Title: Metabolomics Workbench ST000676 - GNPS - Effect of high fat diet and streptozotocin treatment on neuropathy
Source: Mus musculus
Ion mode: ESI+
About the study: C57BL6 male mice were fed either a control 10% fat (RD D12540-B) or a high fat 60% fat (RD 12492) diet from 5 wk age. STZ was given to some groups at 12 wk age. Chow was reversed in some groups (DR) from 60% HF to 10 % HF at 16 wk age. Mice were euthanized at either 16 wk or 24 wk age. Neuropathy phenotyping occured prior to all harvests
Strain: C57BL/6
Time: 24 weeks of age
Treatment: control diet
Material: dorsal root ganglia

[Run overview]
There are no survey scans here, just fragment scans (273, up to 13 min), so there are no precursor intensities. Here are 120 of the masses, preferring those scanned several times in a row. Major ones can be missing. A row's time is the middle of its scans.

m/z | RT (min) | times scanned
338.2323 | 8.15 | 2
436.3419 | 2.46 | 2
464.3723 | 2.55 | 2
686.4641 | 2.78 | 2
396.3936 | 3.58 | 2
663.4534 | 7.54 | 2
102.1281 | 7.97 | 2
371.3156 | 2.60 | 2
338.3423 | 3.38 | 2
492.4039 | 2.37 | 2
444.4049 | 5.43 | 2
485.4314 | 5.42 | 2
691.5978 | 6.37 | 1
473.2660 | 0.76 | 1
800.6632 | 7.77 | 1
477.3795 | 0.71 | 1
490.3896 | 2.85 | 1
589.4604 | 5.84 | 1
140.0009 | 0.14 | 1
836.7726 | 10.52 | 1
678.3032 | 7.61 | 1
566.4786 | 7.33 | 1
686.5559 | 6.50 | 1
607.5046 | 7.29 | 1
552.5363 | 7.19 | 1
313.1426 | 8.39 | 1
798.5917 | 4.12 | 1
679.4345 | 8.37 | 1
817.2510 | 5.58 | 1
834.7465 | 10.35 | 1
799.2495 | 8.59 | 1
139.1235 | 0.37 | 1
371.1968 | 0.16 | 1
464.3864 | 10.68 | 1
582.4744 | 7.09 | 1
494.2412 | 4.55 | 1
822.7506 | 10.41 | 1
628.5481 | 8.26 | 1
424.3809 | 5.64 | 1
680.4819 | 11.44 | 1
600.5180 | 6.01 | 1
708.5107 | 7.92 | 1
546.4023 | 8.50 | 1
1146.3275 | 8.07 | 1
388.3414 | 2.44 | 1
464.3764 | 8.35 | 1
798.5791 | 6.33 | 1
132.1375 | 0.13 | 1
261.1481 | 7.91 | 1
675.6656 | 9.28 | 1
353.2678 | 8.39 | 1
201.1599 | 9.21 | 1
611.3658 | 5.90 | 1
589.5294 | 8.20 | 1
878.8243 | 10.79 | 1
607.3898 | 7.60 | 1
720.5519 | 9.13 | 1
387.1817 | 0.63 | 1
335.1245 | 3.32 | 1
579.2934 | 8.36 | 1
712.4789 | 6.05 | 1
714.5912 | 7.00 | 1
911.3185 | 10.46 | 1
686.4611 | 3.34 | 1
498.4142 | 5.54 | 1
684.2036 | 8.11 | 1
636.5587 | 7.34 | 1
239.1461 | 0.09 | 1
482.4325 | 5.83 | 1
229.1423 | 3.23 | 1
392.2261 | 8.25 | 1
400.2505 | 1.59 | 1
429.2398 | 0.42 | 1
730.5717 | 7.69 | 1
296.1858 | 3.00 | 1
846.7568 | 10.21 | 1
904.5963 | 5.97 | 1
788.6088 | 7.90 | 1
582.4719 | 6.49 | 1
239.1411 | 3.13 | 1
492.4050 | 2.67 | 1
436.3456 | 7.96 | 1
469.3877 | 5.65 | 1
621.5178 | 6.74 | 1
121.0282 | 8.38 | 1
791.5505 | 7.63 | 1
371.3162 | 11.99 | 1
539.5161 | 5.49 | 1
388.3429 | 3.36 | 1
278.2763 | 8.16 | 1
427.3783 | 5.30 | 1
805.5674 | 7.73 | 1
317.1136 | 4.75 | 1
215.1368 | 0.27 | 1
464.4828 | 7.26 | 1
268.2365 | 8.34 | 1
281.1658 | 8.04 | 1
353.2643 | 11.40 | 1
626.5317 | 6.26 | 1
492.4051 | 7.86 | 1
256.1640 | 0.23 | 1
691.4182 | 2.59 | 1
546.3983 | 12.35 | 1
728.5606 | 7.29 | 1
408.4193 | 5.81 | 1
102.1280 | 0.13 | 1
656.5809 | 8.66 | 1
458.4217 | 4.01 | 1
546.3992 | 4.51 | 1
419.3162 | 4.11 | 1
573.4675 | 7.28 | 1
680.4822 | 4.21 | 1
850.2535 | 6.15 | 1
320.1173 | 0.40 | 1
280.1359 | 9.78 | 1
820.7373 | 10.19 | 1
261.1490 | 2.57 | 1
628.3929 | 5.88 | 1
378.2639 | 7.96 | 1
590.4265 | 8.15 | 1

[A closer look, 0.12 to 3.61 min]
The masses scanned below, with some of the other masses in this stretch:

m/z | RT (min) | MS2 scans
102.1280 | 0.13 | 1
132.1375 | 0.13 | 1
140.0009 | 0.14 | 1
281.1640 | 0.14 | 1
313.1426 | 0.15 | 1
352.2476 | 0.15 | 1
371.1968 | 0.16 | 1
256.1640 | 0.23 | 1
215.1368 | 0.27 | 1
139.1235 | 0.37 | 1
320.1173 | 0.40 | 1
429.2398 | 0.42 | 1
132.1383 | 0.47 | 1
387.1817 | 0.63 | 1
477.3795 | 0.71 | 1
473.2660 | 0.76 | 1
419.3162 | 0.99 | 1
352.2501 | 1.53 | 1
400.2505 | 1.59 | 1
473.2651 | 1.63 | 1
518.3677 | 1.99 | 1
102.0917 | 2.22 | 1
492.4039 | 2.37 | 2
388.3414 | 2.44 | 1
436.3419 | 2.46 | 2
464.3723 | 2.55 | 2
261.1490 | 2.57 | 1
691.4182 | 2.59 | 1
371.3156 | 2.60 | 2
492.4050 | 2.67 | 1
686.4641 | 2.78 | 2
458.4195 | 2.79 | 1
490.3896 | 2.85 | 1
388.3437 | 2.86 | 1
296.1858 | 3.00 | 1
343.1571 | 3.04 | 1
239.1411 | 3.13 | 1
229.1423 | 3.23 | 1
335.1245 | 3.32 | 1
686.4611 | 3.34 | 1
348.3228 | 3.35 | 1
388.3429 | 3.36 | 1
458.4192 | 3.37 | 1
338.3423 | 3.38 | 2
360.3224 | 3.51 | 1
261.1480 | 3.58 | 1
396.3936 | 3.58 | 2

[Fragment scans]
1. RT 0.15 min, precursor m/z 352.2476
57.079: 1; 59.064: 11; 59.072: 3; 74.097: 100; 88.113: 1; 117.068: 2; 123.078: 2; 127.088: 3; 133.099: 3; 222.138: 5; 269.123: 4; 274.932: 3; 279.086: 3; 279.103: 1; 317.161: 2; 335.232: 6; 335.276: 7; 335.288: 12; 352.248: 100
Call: Ion formula C20H34NO4+; adduct and structure open. A better scan would help confirm this. Confidence 0.95.
Peak formulas, by exact mass: 352.248 C20H34NO4+ precursor; 74.097 C4H12N+

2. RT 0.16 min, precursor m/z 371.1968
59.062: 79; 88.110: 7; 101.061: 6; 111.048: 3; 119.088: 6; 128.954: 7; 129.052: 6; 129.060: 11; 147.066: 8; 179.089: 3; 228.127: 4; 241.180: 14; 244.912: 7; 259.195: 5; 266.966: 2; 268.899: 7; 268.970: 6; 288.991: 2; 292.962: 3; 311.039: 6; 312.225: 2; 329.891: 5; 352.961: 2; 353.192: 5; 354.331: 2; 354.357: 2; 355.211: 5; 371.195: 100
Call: Low-mass fragments fit 88.110 C5H14N+, 59.062 C2H7N2+.

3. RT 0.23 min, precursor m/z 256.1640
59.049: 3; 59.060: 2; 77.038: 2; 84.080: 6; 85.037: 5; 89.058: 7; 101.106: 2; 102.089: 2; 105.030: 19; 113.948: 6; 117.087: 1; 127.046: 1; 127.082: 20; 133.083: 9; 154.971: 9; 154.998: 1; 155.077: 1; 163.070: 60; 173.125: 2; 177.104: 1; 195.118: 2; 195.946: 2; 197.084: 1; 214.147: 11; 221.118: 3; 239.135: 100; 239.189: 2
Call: Precursor loses NH3 to 239.135. Low-mass fragments fit 89.058 C4H9O2+, 84.080 C5H10N+.

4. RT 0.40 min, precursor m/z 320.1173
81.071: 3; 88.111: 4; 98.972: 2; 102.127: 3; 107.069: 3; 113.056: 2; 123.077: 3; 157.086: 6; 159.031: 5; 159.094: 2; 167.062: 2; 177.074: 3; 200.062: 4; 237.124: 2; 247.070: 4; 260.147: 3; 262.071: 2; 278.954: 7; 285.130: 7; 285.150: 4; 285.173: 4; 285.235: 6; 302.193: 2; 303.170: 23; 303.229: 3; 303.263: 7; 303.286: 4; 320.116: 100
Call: Low-mass fragments fit 107.069 C4H11O3+, 102.127 C6H16N+, 88.111 C5H14N+, 81.071 C6H9+.

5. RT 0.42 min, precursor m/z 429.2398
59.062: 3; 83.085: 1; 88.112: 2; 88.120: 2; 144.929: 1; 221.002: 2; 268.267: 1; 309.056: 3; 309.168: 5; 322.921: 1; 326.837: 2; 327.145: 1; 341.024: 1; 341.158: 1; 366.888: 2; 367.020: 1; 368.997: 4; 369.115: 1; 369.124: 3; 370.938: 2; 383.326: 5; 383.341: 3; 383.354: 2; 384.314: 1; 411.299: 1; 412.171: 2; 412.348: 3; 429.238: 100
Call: Low-mass fragments fit 88.112 C5H14N+, 83.085 C6H11+.

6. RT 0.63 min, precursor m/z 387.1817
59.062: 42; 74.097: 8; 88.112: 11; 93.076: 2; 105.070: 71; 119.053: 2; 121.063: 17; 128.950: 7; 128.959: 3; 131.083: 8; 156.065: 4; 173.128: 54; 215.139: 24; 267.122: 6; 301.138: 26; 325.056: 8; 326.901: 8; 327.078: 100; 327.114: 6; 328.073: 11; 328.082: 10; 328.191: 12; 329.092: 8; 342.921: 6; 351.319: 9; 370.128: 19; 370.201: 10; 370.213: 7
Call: Ion formula probably C22H27O6+.

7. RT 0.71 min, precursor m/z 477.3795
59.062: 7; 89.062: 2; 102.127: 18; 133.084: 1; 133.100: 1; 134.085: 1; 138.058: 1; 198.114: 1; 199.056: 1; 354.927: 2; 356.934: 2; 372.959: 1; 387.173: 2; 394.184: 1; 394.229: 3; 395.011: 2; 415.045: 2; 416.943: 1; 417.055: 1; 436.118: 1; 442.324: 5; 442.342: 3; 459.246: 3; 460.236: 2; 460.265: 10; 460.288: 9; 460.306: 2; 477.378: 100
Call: Precursor loses H2O + NH3 to 442.342. Low-mass fragments fit 102.127 C6H16N+, 59.062 C2H7N2+.

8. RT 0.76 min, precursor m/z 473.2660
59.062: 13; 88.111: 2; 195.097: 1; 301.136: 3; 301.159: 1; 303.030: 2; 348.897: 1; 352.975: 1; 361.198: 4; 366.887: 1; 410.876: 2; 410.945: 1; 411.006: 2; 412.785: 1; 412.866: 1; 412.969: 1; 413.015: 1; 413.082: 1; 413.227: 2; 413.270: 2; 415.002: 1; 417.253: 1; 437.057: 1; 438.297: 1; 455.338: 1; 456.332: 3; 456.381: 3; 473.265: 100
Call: Low-mass fragments fit 88.111 C5H14N+, 59.062 C2H7N2+.

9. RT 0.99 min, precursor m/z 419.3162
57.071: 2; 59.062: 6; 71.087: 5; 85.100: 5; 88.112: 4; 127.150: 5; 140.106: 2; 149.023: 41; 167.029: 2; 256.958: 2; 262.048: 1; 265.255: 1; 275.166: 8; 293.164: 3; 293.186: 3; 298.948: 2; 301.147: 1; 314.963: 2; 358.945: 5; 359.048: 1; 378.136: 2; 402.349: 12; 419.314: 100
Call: Ion formula C26H43O4+; adduct and structure open. Confidence 0.99. Class: Benzene and substituted derivatives.
Peak formulas, by exact mass: 419.314 C26H43O4+ precursor; 275.166 C17H23O3+; 149.023 C8H5O3+; 127.150 C9H19+; 85.100 C6H13+; 71.087 C5H11+; 57.071 C4H9+
Chance of each structure for C26H42O4 [M+H]+: 10% 2-(15-methylheptadecoxycarbonyl)benzoic acid, CCC(C)CCCCCCCCCCCCCCOC(=O)c1ccccc1C(=O)O; 8% Diisononyl phthalate, CC(C)CCCCCCOC(=O)c1ccccc1C(=O)OCCCCCCC(C)C; 8% 2-(16-methylheptadecoxycarbonyl)benzoic acid, CC(C)CCCCCCCCCCCCCCCOC(=O)c1ccccc1C(=O)O; 6% bis(4,6-dimethylheptyl) benzene-1,2-dicarboxylate, CC(C)CC(C)CCCOC(=O)c1ccccc1C(=O)OCCCC(C)CC(C)C; 5% bis(4,5-dimethylheptyl) benzene-1,2-dicarboxylate, CCC(C)C(C)CCCOC(=O)c1ccccc1C(=O)OCCCC(C)C(C)CC; 63% other

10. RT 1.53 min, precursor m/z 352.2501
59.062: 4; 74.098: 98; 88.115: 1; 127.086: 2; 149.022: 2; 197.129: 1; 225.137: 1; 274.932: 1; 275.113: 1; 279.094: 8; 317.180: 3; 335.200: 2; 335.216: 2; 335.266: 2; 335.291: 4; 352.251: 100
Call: Ion formula C20H34NO4+; adduct and structure open. A better scan would help confirm this. Confidence 0.95.
Peak formulas, by exact mass: 352.251 C20H34NO4+ precursor; 74.098 C4H12N+

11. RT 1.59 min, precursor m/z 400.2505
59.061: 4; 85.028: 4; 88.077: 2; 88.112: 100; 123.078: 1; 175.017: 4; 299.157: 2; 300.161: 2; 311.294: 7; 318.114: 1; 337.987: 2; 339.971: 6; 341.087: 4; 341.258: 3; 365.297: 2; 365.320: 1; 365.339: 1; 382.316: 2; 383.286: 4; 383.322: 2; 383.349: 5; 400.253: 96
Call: Ranked ion formulas (unconfirmed): C21H38NO4S+, score 0.29. Low-mass fragments fit 88.112 C5H14N+.

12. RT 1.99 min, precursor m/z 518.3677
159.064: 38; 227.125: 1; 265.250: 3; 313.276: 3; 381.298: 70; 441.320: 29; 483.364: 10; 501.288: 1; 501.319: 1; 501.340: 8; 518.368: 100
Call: [M+NH4]+ of C27H48O8; a weak lead is 2,3-diacetyloxypropyl 12-acetyloxyoctadecanoate, CCCCCCC(CCCCCCCCCCC(=O)OCC(COC(C)=O)OC(C)=O)OC(C)=O or something close to it. Confidence 0.52.
Peak formulas, by exact mass: 518.368 C27H52NO8+ precursor; 501.340 C27H49O8+ (NH3 lost); 441.320 C25H45O6+ (C2H7NO2 lost); 381.298 C23H41O4+; 313.276 C19H37O3+; 265.250 C18H33O+; 159.064 C7H11O4+
Chance of each structure for C27H48O8 [M+NH4]+: 39% 2,3-diacetyloxypropyl 12-acetyloxyoctadecanoate, CCCCCCC(CCCCCCCCCCC(=O)OCC(COC(C)=O)OC(C)=O)OC(C)=O; 7% 1,3-diacetyloxypropan-2-yl 12-acetyloxyoctadecanoate, CCCCCCC(CCCCCCCCCCC(=O)OC(COC(C)=O)COC(C)=O)OC(C)=O; 4% 2,3-diacetyloxypropyl 10-acetyloxyoctadecanoate, CCCCCCCCC(CCCCCCCCC(=O)OCC(COC(C)=O)OC(C)=O)OC(C)=O; 50% other

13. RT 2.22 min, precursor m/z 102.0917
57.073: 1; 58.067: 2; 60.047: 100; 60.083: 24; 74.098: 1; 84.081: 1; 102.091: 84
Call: Ion formula probably C5H12NO+.

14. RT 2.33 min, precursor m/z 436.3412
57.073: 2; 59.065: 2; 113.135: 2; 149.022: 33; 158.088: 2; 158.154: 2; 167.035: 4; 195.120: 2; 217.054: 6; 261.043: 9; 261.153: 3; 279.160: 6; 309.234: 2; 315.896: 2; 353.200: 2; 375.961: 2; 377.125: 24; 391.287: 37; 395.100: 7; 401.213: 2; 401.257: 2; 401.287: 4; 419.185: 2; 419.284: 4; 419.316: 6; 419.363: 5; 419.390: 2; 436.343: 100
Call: Ion C26H46NO4+, likely [M+NH4]+ of C26H42O4; structure open. A better scan would help confirm this. Confidence 0.88.
Peak formulas, by exact mass: 436.343 C26H46NO4+ precursor; 419.316 C26H43O4+ (NH3 lost); 391.287 C24H39O4+ (C2H7N lost); 279.160 C16H23O4+; 167.035 C8H7O4+; 158.154 C9H20NO+; 149.022 C8H5O3+

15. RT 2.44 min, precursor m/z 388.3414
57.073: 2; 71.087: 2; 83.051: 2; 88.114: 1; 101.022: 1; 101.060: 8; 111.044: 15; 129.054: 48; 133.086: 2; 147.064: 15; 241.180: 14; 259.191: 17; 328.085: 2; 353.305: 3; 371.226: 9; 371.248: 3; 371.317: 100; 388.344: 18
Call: Likely Di(2-ethylhexyl) adipate, CCCCC(CC)COC(=O)CCCCC(=O)OCC(CC)CCCC (C22H42O4, [M+NH4]+). Confidence 0.85.
Peak formulas, by exact mass: 388.344 C22H46NO4+ precursor; 371.317 C22H43O4+ (NH3 lost); 259.191 C14H27O4+ from *OC(=O)CCCCC(=O)OCC(CC)CCCC; 147.064 C6H11O4+; 129.054 C6H9O3+; 111.044 C6H7O2+; 101.060 C5H9O2+
Chance of each structure for C22H42O4 [M+NH4]+: 85% Di(2-ethylhexyl) adipate, CCCCC(CC)COC(=O)CCCCC(=O)OCC(CC)CCCC; 7% Dioctyl adipate, CCCCCCCCOC(=O)CCCCC(=O)OCCCCCCCC; 8% other

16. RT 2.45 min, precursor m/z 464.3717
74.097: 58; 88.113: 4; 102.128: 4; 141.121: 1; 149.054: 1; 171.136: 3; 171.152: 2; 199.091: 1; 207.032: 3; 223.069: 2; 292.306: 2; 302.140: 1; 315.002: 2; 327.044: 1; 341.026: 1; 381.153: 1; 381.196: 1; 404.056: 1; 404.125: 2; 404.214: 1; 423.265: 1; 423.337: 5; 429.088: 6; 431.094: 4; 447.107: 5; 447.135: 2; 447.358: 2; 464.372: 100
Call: Low-mass fragments fit 102.128 C6H16N+, 88.113 C5H14N+, 74.097 C4H12N+.

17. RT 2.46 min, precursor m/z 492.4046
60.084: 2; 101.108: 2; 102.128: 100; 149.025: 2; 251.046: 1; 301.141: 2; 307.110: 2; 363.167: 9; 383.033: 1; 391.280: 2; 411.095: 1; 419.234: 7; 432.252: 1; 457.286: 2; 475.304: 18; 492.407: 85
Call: Ion formula probably C30H54NO4+. A better scan would help confirm this. Confidence 0.79.

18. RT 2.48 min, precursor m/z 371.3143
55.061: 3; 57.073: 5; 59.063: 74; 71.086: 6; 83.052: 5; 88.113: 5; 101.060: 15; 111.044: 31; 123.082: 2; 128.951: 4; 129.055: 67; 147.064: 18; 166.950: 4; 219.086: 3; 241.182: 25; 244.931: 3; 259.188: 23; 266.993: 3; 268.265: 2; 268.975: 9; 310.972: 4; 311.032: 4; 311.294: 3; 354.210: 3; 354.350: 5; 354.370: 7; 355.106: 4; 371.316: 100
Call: Tentatively Di(2-ethylhexyl) adipate, CCCCC(CC)COC(=O)CCCCC(=O)OCC(CC)CCCC (C22H42O4, [M+H]+). Confidence 0.55. Class: Fatty Acyls.
Peak formulas, by exact mass: 371.316 C22H43O4+ precursor; 311.294 C20H39O2+ (C2H4O2 lost); 259.188 C14H27O4+; 241.182 C14H25O3+; 147.064 C6H11O4+; 129.055 C6H9O3+; 111.044 C6H7O2+; 101.060 C5H9O2+; 71.086 C5H11+
Chance of each structure for C22H42O4 [M+H]+: 55% Di(2-ethylhexyl) adipate, CCCCC(CC)COC(=O)CCCCC(=O)OCC(CC)CCCC; 12% Dioctyl adipate, CCCCCCCCOC(=O)CCCCC(=O)OCCCCCCCC; 4% bis(6-methylheptyl) hexanedioate, CC(C)CCCCCOC(=O)CCCCC(=O)OCCCCCC(C)C; 29% other

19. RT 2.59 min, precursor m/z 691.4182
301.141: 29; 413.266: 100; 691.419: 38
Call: Ion formula probably C40H60NaO8+. A better scan would help confirm this. Confidence 0.80.

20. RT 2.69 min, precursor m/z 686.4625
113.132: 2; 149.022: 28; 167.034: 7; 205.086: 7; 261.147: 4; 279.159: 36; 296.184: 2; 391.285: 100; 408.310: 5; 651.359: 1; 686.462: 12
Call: Ion formula probably C40H64NO8+. This ion alone may not settle the call. Confidence 0.78.
Peak formulas, by exact mass: 686.462 C40H64NO8+ precursor; 408.310 C24H42NO4+; 391.285 C24H39O4+; 279.159 C16H23O4+; 205.086 C12H13O3+; 167.034 C8H7O4+; 149.022 C8H5O3+

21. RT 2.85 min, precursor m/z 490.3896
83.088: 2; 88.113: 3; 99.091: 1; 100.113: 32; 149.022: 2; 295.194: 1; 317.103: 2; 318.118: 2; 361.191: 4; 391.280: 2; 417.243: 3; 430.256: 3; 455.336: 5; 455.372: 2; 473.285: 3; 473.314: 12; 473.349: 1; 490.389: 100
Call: Low-mass fragments fit 100.113 C6H14N+, 88.113 C5H14N+.

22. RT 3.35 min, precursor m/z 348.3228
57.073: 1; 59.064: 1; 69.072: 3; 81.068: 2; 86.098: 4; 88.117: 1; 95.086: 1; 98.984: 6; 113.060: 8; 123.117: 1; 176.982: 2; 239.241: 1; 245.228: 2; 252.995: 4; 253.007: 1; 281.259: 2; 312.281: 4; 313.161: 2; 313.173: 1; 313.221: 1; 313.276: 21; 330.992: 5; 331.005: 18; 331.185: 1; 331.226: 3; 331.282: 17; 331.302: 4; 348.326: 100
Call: Ion formula probably C23H42NO+.

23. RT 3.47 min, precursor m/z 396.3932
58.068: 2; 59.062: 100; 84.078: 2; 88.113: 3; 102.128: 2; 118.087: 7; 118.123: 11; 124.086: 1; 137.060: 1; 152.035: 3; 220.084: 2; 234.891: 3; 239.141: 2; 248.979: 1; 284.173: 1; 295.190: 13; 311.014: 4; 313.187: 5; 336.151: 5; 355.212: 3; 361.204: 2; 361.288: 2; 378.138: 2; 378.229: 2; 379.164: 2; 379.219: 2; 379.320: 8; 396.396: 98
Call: Low-mass fragments fit 118.123 C6H16NO+, 118.087 C5H12NO2+.

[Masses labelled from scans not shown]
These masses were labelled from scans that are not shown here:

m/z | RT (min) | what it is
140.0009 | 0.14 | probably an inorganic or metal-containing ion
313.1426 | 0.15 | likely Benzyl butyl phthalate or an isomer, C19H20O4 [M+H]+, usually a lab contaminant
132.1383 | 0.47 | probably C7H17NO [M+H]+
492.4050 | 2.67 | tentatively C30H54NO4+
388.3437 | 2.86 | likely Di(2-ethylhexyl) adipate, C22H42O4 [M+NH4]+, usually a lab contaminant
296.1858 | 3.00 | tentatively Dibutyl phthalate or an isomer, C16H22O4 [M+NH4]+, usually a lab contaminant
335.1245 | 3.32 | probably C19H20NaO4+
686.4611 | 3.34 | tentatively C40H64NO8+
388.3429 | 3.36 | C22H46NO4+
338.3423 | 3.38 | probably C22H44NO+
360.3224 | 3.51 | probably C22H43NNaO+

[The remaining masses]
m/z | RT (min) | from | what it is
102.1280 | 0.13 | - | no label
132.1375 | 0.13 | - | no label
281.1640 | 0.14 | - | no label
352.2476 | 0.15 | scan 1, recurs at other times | probably C20H34NO4+ (perhaps background, or a peak's tail)
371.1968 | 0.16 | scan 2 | no label
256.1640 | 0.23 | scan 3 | no label
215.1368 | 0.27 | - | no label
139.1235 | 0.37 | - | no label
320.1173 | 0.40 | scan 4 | no label
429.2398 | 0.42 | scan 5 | no label
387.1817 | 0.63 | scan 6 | tentatively C22H27O6+
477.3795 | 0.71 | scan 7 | no label
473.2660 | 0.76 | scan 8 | no label
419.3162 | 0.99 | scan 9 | C26H43O4+
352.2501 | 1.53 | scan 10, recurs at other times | probably C20H34NO4+ (perhaps background, or a peak's tail)
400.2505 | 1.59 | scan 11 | no label
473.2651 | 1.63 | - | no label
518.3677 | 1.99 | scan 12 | tentatively 2,3-diacetyloxypropyl 12-acetyloxyoctadecanoate or an isomer, C27H48O8 [M+NH4]+
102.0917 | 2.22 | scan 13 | tentatively C5H12NO+
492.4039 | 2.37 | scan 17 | tentatively C30H54NO4+
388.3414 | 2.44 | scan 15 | likely Di(2-ethylhexyl) adipate, C22H42O4 [M+NH4]+, usually a lab contaminant
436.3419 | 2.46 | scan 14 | probably C26H42O4 [M+NH4]+
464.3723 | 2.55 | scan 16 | no label
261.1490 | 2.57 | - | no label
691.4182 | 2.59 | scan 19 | tentatively C40H60NaO8+
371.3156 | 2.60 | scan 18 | tentatively Di(2-ethylhexyl) adipate, C22H42O4 [M+H]+, usually a lab contaminant
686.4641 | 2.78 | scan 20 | tentatively C40H64NO8+
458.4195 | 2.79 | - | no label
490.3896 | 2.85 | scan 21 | no label
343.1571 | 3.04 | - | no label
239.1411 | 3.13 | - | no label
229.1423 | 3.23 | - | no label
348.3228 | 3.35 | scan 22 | tentatively C23H42NO+
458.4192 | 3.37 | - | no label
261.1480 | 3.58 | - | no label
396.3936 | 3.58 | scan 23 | no label